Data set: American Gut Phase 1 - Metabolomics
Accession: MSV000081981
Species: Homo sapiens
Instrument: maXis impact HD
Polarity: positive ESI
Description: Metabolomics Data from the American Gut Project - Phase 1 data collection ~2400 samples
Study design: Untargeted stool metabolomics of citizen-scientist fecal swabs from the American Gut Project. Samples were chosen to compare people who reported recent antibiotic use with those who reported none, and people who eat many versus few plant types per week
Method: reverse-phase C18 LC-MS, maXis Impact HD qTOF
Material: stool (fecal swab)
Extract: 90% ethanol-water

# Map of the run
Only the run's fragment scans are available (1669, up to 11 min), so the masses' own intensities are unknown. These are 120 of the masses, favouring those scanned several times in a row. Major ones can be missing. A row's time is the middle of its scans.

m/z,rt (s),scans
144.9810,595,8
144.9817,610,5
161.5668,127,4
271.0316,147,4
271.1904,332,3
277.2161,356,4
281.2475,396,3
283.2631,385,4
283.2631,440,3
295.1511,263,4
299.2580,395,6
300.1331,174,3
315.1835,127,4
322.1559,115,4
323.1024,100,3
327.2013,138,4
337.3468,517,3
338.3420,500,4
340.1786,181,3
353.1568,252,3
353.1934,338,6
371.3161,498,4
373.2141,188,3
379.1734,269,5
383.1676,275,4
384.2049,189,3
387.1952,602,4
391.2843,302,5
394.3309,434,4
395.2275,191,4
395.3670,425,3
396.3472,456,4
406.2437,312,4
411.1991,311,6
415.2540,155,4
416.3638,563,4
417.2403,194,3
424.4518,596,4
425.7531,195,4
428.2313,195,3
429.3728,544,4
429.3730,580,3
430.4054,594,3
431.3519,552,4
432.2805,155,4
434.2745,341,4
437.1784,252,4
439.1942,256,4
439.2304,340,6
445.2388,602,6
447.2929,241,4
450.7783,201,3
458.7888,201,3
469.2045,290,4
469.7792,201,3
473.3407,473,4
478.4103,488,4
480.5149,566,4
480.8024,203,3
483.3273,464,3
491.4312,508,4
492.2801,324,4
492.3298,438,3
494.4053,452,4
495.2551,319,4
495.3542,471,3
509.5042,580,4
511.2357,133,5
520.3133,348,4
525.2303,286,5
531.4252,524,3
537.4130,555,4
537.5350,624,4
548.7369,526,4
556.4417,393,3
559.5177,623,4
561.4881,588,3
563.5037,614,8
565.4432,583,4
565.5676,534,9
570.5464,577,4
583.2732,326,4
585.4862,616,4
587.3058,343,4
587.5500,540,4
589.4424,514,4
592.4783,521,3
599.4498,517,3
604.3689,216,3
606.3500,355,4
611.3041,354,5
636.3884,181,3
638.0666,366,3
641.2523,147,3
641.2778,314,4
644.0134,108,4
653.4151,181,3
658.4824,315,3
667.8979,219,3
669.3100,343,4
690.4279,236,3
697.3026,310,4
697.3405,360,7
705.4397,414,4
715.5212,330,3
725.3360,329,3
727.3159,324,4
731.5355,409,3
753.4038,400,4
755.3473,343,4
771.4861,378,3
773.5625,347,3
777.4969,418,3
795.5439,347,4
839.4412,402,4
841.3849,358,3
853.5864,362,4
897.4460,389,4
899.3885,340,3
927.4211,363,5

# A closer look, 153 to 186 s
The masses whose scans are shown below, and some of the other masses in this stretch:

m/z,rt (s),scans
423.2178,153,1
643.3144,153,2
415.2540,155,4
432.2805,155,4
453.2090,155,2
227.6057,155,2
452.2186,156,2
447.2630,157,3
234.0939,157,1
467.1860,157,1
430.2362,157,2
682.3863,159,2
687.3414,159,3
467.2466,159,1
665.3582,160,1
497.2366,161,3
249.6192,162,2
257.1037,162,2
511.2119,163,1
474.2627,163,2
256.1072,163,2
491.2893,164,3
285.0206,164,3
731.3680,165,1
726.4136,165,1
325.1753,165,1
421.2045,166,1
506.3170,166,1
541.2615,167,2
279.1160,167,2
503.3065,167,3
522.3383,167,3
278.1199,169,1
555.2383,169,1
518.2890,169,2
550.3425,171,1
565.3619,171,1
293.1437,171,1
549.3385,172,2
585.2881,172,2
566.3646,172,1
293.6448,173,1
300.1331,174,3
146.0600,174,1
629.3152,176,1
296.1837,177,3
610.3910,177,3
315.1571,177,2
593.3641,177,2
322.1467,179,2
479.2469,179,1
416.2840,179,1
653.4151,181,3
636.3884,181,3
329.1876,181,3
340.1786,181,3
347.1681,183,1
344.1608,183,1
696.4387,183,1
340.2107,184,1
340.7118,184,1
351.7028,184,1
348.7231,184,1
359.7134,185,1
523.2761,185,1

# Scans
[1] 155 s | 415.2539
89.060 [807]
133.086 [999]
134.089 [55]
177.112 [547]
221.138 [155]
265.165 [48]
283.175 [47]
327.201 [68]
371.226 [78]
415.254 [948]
[M+H]+, C18H38O10, OCCOCCOCCOCCOCCOCCOCCOCCOCCO, Nonaethylene glycol [level 2]. (Organic oxygen compounds > Organooxygen compounds).
Annotated peaks:
- m/z 89.060 C4H9O2+
- m/z 221.138 C10H21O5+
- m/z 265.165 C12H25O6+
- m/z 283.175 C12H27O7+
- m/z 327.201 C14H31O8+ loss of C4H8O2
- m/z 371.226 C16H35O9+ loss of C2H4O
- m/z 415.254 C18H39O10+ precursor

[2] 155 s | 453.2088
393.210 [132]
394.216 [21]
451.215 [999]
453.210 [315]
Elutes with scan 1, and the two masses fit one molecule, C18H38O10, as [M+H]+ there and [M+K]+ here. The ion is then C18H38KO10+.

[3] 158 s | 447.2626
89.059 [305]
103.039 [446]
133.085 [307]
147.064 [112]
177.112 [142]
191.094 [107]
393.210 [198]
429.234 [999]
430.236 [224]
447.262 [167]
Low-mass fragments fit 103.039 C4H7O3+, 89.059 C4H9O2+.

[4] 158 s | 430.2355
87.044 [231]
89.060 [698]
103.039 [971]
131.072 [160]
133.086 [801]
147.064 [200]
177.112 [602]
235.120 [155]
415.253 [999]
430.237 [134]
Low-mass fragments fit 103.039 C4H7O3+, 89.060 C4H9O2+, 87.044 C4H7O2+.

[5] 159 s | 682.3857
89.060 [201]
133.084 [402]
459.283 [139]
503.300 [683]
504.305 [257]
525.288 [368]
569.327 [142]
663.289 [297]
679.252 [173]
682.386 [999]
Ion formula C28H60NO17+; adduct and structure open. A better scan would help confirm this.

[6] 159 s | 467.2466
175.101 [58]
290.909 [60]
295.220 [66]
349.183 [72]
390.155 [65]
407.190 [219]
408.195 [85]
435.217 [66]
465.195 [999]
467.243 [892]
Best ion formula, uncertain: C19H40NaO11+. This ion alone may not settle the call.

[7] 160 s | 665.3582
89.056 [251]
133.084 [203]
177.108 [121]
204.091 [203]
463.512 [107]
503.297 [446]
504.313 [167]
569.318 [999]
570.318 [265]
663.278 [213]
Ion formula C28H57O17+; adduct and structure open. A better scan would help confirm this. Much of the strong signal is not assigned to this ion.

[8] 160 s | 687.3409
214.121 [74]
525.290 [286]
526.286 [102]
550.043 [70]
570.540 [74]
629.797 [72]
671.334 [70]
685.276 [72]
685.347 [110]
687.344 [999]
Best ion formula, uncertain: C28H56NaO17+. A better scan would help confirm this.

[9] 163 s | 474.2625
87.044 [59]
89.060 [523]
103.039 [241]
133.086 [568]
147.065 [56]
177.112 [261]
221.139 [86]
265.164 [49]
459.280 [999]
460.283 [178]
Low-mass fragments fit 103.039 C4H7O3+, 89.060 C4H9O2+, 87.044 C4H7O2+.

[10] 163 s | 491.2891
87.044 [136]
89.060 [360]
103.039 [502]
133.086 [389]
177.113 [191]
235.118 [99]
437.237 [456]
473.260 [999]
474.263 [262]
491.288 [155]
Best ion formula, uncertain: C28H44O5P+. The call may need more than this one scan.

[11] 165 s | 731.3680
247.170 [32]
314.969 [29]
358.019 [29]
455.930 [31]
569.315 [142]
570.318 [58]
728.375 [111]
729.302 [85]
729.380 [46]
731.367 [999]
Best ion formula, uncertain: C30H60NaO18+. This ion alone may not settle the call.

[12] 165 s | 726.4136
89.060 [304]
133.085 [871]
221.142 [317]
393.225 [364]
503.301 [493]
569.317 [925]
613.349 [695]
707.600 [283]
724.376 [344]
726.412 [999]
Best ion formula, uncertain: C30H64NO18+. A better scan would help confirm this.

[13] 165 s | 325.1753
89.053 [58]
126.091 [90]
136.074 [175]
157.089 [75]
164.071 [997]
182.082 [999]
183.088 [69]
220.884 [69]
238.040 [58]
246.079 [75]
Best ion formula, uncertain: C16H25N2O5+. A better scan would help confirm this. (p = 0.54).
Annotated peaks:
- m/z 126.091 C7H12NO+
- m/z 164.071 C9H10NO2+
- m/z 182.082 C9H12NO3+

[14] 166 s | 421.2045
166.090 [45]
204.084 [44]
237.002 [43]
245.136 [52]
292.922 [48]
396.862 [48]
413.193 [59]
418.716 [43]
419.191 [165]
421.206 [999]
Best ion formula, uncertain: C17H34NaO10+. This ion alone may not settle the call.

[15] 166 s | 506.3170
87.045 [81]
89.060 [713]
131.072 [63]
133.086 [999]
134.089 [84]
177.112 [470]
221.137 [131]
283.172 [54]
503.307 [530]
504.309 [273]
Likely formula C21H44O12 ([M+NH4]+, ion C21H48NO12+). A better scan would help confirm this. (p = 0.88).
Annotated peaks:
- m/z 87.045 C4H7O2+
- m/z 89.060 C4H9O2+
- m/z 221.137 C10H21O5+

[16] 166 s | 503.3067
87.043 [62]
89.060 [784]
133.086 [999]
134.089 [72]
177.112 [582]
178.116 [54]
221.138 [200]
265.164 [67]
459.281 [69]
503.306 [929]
Putatively undecaethylene glycol (C22H46O12, [M+H]+): OCCOCCOCCOCCOCCOCCOCCOCCOCCOCCOCCO.
Annotated peaks:
- m/z 87.043 C4H7O2+
- m/z 89.060 C4H9O2+
- m/z 221.138 C10H21O5+
- m/z 265.164 C12H25O6+
- m/z 459.281 C20H43O11+ loss of C2H4O
- m/z 503.306 C22H47O12+ precursor

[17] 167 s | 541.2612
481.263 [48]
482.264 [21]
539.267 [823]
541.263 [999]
Elutes with scan 16, and the two masses fit one molecule, C22H46O12, as [M+H]+ there and [M+K]+ here. That would make the ion C22H46KO12+.

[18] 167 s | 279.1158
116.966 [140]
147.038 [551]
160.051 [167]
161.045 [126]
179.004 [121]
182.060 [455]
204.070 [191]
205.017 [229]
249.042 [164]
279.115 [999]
No confident match or formula.

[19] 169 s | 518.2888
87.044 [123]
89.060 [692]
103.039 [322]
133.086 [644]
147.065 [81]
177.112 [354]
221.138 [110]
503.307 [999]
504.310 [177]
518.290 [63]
Low-mass fragments fit 103.039 C4H7O3+, 89.060 C4H9O2+, 87.044 C4H7O2+.

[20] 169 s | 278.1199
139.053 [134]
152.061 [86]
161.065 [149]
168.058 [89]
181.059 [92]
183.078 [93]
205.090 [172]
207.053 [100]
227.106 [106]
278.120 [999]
Unassigned.

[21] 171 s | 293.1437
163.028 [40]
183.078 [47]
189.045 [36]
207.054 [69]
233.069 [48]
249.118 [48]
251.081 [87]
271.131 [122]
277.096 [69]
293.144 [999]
Probably not a sample metabolite as such: calcium adduct ion, CaC15H25O3+. (p = 0.55)

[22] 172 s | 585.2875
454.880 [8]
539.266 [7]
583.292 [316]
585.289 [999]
Best ion formula, uncertain: C24H50KO13+. A better scan would help confirm this.

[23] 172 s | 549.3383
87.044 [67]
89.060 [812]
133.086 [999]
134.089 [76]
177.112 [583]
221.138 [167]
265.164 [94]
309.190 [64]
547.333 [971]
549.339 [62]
Low-mass fragments fit 89.060 C4H9O2+, 87.044 C4H7O2+.

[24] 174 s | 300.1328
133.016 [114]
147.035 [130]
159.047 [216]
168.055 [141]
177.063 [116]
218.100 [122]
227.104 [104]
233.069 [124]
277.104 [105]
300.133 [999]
Best ion formula, uncertain: C11H19ClN7O+. A better scan would help confirm this.

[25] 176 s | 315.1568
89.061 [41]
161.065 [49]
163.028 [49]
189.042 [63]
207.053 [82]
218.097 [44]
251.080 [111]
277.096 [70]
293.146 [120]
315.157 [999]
Best ion formula, uncertain: C19H23O4+. A better scan would help confirm this.

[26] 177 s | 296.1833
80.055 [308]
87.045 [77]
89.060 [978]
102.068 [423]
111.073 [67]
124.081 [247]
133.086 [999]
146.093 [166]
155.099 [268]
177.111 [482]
Low-mass fragments fit 89.060 C4H9O2+, 87.045 C4H7O2+.

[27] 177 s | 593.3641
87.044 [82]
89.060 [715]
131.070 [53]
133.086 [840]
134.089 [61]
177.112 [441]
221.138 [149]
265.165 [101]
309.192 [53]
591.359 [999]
Low-mass fragments fit 89.060 C4H9O2+, 87.044 C4H7O2+.

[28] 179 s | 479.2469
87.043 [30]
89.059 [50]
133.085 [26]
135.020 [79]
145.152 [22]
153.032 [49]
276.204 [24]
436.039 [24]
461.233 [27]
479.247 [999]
Best ion formula, uncertain: C20H40NaO11+. This ion alone may not settle the call.

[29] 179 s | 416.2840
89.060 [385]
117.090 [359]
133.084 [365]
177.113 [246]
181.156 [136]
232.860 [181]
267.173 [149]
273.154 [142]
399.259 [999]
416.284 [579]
Mass differences fit NH3 to 399.259. Low-mass fragments fit 89.060 C4H9O2+.

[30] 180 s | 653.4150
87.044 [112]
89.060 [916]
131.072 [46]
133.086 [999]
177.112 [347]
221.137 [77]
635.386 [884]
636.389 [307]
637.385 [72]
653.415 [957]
Low-mass fragments fit 89.060 C4H9O2+, 87.044 C4H7O2+.

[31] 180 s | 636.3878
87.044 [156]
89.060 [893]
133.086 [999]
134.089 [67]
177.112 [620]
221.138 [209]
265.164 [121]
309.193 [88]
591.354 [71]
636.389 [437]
Low-mass fragments fit 89.060 C4H9O2+, 87.044 C4H7O2+.

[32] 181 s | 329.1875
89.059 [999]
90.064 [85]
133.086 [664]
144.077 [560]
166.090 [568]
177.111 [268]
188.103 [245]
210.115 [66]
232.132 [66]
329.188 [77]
Formula candidates: C17H30O4P+, score 0.18. Low-mass fragments fit 89.059 C4H9O2+.

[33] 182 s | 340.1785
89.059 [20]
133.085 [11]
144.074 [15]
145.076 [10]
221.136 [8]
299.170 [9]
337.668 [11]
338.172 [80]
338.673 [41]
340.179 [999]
Low-mass fragments fit 145.076 C9H9N2+, 89.059 C4H9O2+.

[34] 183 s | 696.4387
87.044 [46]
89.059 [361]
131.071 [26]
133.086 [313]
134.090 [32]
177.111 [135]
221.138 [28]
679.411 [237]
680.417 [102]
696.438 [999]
[M+NH4]+ of C30H62O16, probably HO-PEG15-OH, OCCOCCOCCOCCOCCOCCOCCOCCOCCOCCOCCOCCOCCOCCOCCO. (p = 0.75).
Annotated peaks:
- m/z 87.044 C4H7O2+
- m/z 89.059 C4H9O2+
- m/z 221.138 C10H21O5+
- m/z 679.411 C30H63O16+ loss of NH3
- m/z 696.438 C30H66NO16+ precursor
Structure candidates for C30H62O16 [M+NH4]+, most likely first:
- HO-PEG15-OH, OCCOCCOCCOCCOCCOCCOCCOCCOCCOCCOCCOCCOCCOCCOCCO 0.75
- other 0.25

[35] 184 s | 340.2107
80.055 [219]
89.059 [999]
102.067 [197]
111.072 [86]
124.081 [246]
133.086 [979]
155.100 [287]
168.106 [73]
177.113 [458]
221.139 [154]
Formula candidates: C18H30NO5+, score 0.50. Low-mass fragments fit 89.059 C4H9O2+.

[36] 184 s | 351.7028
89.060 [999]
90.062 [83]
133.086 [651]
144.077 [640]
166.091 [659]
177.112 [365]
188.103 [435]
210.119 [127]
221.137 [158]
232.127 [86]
Low-mass fragments fit 89.060 C4H9O2+.

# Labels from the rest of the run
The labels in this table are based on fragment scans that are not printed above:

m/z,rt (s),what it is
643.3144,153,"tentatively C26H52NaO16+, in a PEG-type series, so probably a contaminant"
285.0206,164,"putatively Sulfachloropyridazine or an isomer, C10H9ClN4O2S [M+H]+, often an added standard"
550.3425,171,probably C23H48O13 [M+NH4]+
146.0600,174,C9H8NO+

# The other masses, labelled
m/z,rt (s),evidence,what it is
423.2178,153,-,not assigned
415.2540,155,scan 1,"putatively Nonaethylene glycol, C18H38O10 [M+H]+, usually a lab contaminant"
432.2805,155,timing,"probably [M+NH4]+ of the molecule that gives 415.2540 (putatively Nonaethylene glycol), usually a lab contaminant"
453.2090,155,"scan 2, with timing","probably [M+K]+ of the molecule that gives 415.2540 (putatively Nonaethylene glycol), usually a lab contaminant"
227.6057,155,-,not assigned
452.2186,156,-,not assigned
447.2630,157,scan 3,not assigned
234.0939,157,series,"likely a PEG-type polymer or detergent, in a series with steps of C2H4O"
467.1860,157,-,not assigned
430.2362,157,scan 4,not assigned
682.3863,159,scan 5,probably C28H60NO17+
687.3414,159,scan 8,"tentatively C28H56NaO17+, in a PEG-type series, so probably a contaminant"
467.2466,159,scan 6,tentatively C19H40NaO11+
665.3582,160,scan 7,probably C28H57O17+ (the spectrum may be mixed)
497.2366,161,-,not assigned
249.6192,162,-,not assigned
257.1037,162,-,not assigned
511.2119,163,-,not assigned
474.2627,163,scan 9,not assigned
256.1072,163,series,"likely a PEG-type polymer or detergent, in a series with steps of C2H4O"
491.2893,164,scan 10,tentatively C28H44O5P+
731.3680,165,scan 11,"tentatively C30H60NaO18+, in a PEG-type series, so probably a contaminant"
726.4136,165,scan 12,tentatively C30H64NO18+
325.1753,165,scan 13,tentatively C16H25N2O5+
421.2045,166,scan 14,tentatively C17H34NaO10+
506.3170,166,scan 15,probably C21H44O12 [M+NH4]+
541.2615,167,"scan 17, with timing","probably [M+K]+ of the molecule that gives 503.3065 (putatively undecaethylene glycol), usually a lab contaminant"
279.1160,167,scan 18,not assigned
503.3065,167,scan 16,"putatively undecaethylene glycol, C22H46O12 [M+H]+, usually a lab contaminant"
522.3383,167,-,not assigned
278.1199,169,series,"likely a PEG-type polymer or detergent, in a series with steps of C2H4O"
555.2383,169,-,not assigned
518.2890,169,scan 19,not assigned
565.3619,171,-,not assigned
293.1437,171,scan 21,probably a calcium adduct ion
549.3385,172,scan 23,not assigned
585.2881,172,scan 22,tentatively C24H50KO13+
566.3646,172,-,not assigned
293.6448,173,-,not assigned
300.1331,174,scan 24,tentatively C11H19ClN7O+
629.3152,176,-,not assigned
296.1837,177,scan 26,not assigned
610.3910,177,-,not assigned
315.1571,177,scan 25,tentatively C19H23O4+
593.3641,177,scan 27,not assigned
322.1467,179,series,"likely a PEG-type polymer or detergent, in a series with steps of C2H4O"
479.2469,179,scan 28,tentatively C20H40NaO11+
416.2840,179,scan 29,not assigned
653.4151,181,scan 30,not assigned
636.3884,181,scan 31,not assigned
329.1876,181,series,"likely a PEG-type polymer or detergent, in a series with steps of C2H4O"
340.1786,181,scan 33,not assigned
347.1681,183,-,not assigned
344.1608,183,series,"likely a PEG-type polymer or detergent, in a series with steps of C2H4O"
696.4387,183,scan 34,"likely HO-PEG15-OH, C30H62O16 [M+NH4]+, usually a lab contaminant"
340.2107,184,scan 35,not assigned
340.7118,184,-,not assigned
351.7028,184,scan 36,not assigned
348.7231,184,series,"likely a PEG-type polymer or detergent, in a series with steps of C2H4O"
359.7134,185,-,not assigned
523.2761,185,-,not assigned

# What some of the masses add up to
- At 155 s, 3 masses probably come from one molecule, putatively Nonaethylene glycol (C18H38O10), usually a lab contaminant: 415.2540 [M+H]+, 432.2805 [M+NH4]+ and 453.2090 [M+K]+.
- At 167 s, 2 masses probably come from one molecule, putatively undecaethylene glycol (C22H46O12), usually a lab contaminant: 503.3065 [M+H]+ and 541.2615 [M+K]+.